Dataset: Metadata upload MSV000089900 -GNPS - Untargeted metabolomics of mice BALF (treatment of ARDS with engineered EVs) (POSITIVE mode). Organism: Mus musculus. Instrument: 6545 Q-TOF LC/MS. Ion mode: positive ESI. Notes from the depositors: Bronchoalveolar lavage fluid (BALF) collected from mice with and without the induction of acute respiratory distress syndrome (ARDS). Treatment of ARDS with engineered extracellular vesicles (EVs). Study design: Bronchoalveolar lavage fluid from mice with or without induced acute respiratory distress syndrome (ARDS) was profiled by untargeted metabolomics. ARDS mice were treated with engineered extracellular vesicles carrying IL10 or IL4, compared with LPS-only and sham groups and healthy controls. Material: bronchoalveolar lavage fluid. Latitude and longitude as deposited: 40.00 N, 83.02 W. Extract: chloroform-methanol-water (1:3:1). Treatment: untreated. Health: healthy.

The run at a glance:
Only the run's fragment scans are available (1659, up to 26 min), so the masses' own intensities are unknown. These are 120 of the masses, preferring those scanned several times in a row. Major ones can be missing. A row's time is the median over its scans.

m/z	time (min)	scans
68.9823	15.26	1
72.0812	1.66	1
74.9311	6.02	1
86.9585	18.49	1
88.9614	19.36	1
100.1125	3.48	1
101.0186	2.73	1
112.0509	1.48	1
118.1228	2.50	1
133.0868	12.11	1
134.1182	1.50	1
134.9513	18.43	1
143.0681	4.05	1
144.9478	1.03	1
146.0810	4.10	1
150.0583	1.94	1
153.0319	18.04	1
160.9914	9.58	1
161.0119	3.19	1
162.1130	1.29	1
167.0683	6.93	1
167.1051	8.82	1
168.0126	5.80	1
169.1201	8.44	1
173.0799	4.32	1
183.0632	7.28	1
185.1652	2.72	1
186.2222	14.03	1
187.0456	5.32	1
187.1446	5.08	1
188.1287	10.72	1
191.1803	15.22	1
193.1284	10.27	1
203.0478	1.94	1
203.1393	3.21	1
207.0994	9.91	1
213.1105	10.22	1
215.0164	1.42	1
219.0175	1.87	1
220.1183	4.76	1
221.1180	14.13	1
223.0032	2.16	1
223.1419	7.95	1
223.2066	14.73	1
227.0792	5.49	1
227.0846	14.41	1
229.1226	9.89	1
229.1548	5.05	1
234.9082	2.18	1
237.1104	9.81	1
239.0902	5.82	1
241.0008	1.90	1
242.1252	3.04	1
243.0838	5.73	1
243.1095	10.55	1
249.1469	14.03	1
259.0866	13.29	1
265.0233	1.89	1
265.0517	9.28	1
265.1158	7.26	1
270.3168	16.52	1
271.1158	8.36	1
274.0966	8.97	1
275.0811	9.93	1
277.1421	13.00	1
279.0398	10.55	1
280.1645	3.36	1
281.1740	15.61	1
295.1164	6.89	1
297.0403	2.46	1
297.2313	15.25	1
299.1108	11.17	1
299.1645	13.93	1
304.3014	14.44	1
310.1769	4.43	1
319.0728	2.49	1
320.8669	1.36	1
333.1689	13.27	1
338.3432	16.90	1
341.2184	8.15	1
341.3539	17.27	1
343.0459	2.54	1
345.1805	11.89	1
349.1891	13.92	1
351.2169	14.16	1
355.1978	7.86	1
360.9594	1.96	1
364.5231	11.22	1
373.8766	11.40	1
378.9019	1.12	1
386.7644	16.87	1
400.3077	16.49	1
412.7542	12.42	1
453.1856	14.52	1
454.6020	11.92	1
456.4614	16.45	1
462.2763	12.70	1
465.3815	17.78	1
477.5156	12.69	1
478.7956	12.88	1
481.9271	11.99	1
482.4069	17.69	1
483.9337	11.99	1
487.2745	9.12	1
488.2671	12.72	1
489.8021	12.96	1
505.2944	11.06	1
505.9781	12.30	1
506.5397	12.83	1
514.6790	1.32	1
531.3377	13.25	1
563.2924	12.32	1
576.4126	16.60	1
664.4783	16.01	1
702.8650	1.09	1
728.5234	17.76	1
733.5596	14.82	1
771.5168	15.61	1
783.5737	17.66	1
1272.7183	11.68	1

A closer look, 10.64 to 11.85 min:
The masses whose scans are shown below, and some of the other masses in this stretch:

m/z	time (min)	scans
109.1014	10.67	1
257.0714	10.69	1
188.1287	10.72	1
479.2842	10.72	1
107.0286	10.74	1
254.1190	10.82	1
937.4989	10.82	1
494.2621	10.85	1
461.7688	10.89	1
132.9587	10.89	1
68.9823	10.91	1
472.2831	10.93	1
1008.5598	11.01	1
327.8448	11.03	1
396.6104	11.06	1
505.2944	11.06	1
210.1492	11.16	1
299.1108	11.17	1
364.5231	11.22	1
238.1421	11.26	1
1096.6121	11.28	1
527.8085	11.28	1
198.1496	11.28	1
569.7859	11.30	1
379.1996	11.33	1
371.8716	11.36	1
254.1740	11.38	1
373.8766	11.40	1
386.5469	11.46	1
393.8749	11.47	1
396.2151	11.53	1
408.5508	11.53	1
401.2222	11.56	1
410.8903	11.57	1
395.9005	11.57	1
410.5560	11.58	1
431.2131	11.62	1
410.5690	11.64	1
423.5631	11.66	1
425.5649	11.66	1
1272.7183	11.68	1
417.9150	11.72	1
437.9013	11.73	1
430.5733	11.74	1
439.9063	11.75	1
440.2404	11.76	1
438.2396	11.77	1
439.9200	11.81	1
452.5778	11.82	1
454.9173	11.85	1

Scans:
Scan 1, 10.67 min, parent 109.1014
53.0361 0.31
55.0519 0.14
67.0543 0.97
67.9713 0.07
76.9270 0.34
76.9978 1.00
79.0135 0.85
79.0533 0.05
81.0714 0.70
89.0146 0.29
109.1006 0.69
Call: Mass differences fit C3H6 to 67.0543. Ion formula probably C8H13+. Possibly formed in the source. Much of the strong signal is not assigned to this ion.

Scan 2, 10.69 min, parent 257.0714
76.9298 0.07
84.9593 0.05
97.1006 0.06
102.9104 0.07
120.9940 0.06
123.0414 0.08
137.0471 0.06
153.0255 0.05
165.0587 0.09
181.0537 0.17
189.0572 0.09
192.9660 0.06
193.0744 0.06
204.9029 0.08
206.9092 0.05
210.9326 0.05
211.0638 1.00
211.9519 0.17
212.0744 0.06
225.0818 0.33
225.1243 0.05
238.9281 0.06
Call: Formula candidates: C9H13N4O3S+ 0.46.

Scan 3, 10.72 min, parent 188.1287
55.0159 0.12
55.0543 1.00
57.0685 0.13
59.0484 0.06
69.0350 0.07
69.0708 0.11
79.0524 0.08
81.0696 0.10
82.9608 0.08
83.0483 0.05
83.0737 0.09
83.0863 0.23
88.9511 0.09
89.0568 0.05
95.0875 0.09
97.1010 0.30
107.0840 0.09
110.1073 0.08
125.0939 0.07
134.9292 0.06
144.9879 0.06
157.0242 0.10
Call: The ion is C9H18NO3+. (p = 1.00)

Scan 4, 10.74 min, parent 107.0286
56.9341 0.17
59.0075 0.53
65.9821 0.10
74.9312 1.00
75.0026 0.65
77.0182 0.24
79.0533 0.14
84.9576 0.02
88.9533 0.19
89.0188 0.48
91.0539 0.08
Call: Mass differences fit H2O to 89.0188, CH2O to 77.0182, CH4O to 75.0026.

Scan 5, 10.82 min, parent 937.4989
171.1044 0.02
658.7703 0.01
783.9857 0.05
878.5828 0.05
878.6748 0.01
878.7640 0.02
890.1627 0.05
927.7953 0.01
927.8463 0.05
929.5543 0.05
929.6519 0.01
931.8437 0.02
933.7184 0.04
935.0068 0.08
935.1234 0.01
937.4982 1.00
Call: Ion formula probably C40H82KO21+. This ion alone may not settle the call.

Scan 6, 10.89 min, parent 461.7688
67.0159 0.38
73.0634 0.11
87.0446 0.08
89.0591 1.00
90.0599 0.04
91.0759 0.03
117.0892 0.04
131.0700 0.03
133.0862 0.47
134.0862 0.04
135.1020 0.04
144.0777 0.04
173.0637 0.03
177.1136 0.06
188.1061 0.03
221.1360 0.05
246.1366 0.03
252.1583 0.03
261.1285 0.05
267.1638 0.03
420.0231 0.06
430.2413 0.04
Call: Not annotated.

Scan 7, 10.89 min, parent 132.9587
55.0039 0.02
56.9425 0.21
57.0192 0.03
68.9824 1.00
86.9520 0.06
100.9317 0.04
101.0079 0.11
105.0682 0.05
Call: Reads as inorganic or metal-containing ion. (p = 0.80)

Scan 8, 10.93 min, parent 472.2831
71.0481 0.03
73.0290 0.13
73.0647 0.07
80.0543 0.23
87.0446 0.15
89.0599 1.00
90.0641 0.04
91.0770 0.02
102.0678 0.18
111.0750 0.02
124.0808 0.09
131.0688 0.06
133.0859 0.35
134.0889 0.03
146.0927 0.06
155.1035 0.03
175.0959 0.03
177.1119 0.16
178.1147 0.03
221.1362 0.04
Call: Unknown.

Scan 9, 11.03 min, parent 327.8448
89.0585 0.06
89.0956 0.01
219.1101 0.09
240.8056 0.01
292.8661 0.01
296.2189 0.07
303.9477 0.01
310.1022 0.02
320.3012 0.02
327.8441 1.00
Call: Unassigned.

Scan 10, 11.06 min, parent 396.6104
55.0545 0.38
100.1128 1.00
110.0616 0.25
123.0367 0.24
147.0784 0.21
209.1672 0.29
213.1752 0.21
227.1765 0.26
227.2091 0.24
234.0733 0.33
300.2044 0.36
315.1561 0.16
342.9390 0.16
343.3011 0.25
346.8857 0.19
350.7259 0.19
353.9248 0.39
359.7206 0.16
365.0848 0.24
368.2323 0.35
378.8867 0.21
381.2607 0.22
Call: No annotation.

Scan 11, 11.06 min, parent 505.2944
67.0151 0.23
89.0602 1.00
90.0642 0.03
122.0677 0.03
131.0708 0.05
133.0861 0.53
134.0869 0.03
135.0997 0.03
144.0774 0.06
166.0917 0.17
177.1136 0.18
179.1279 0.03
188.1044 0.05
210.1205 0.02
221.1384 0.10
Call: Not annotated.

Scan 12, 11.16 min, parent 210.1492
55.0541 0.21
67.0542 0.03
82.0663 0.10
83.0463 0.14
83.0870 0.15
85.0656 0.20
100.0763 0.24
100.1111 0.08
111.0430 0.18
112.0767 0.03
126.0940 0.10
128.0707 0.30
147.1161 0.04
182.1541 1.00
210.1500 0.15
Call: The ion is C12H20NO2+. (p = 0.99)

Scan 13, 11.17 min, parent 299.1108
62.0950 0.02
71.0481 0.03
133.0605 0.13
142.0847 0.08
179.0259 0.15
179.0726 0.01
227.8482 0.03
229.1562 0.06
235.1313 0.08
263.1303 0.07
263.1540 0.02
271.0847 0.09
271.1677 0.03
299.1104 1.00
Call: Ion formula probably C12H20NaO7+.

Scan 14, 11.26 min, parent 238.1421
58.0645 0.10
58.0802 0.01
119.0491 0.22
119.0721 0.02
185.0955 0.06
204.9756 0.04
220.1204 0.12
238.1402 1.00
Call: C11H21NNaO3+; most likely C11H21NO3 as [M+Na]+. No structure assigned. This ion alone may not settle the call. (p = 0.93)

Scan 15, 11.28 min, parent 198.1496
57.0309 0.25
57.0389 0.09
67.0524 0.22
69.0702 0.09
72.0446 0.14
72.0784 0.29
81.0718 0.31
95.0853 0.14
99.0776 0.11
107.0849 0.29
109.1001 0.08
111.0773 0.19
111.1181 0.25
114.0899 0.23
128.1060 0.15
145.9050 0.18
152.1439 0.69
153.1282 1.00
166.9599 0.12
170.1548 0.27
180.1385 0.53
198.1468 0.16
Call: Mass differences fit H2O to 180.1385, CH3NO to 153.1282, CH2O2 to 152.1439, C3H9NO2 to 107.0849. C11H20NO2+; most likely C11H19NO2 as [M+H]+. No structure assigned. (p = 0.82)

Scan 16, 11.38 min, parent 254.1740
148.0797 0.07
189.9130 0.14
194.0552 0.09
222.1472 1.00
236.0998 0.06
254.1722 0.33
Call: Mass differences fit CH4O to 222.1472. Formula candidates: C14H24NO3+ 0.15.

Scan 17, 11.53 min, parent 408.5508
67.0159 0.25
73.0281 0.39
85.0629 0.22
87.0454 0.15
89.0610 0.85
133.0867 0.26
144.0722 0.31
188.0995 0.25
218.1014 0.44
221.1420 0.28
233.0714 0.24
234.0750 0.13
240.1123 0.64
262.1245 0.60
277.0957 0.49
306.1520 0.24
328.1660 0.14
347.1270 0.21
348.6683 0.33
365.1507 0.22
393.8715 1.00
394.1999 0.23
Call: Not annotated.

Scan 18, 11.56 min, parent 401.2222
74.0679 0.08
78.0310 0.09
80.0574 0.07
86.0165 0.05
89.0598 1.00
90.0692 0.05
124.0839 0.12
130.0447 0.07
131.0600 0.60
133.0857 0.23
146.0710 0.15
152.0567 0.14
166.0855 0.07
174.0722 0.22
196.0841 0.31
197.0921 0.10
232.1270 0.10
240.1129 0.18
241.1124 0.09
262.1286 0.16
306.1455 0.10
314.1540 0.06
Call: Unassigned.

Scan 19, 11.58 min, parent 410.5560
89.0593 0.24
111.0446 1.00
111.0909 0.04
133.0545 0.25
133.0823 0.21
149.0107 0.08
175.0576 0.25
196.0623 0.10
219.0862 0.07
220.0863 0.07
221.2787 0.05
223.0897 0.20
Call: Not annotated.

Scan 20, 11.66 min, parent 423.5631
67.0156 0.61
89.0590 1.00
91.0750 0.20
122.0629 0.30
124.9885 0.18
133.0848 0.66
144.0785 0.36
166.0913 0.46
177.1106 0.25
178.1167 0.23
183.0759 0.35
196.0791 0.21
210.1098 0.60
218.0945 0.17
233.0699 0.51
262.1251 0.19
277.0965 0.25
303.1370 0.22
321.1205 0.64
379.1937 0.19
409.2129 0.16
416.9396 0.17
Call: No annotation.

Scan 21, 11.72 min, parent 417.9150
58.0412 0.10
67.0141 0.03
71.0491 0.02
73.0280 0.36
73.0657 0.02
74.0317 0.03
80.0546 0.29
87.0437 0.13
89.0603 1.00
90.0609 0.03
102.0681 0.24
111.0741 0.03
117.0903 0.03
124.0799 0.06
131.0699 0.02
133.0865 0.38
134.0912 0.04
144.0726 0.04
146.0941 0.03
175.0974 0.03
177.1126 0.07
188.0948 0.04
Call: Not annotated.

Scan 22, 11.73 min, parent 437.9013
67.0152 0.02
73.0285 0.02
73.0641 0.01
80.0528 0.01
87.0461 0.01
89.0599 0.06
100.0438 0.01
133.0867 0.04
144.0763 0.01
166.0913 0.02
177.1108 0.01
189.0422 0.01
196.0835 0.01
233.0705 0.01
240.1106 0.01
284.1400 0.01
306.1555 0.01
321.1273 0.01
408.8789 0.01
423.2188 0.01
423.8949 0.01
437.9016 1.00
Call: Unassigned.

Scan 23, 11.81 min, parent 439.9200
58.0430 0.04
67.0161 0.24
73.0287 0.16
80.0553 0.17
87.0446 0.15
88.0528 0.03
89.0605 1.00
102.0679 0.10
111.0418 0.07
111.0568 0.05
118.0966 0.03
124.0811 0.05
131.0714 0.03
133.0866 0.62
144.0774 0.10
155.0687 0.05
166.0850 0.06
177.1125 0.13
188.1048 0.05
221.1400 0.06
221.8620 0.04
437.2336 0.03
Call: No annotation.

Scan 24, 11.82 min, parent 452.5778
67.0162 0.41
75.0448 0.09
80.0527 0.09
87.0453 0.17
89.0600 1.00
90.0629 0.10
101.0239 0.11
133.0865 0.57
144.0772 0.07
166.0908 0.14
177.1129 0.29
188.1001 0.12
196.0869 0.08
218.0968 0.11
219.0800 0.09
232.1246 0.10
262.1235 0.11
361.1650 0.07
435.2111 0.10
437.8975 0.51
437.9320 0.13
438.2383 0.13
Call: No confident match or formula.

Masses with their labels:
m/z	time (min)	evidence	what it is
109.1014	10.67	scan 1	tentatively C8H13+ (the spectrum may be mixed)
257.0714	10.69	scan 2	unknown
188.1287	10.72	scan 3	C9H18NO3+
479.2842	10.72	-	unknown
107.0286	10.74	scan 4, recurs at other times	unknown (perhaps background, or a peak's tail)
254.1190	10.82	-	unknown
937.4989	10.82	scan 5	tentatively C40H82KO21+
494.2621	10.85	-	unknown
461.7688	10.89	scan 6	unknown
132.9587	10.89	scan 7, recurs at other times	probably an inorganic or metal-containing ion (perhaps background, or a peak's tail)
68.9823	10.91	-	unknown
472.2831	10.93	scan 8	unknown
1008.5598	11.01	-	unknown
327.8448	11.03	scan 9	unknown
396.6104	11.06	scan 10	unknown
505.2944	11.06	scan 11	unknown
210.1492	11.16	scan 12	C12H20NO2+
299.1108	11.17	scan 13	tentatively C12H20NaO7+
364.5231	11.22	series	probably an ethoxylated polymer, one of a series 44.026 Da apart in neutral mass
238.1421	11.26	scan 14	probably C11H21NO3 [M+Na]+
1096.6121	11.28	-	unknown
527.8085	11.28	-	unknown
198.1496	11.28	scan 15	probably C11H19NO2 [M+H]+
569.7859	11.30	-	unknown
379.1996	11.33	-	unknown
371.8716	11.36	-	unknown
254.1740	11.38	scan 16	unknown
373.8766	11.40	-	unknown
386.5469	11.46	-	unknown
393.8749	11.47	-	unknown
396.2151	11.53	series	probably an ethoxylated polymer, one of a series 44.026 Da apart in neutral mass
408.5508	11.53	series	probably an ethoxylated polymer, one of a series 44.026 Da apart in neutral mass
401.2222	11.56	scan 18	unknown
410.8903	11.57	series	probably an ethoxylated polymer, one of a series 44.026 Da apart in neutral mass
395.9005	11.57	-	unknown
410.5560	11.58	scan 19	unknown
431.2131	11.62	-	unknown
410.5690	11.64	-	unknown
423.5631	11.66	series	probably an ethoxylated polymer, one of a series 44.026 Da apart in neutral mass
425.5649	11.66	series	probably an ethoxylated polymer, one of a series 44.026 Da apart in neutral mass
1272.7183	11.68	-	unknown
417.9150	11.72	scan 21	unknown
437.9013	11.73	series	probably an ethoxylated polymer, one of a series 44.026 Da apart in neutral mass
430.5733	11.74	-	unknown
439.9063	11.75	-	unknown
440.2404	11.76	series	probably an ethoxylated polymer, one of a series 44.026 Da apart in neutral mass
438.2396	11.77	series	probably an ethoxylated polymer, one of a series 44.026 Da apart in neutral mass
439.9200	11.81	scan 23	unknown
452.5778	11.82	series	probably an ethoxylated polymer, one of a series 44.026 Da apart in neutral mass
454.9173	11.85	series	probably an ethoxylated polymer, one of a series 44.026 Da apart in neutral mass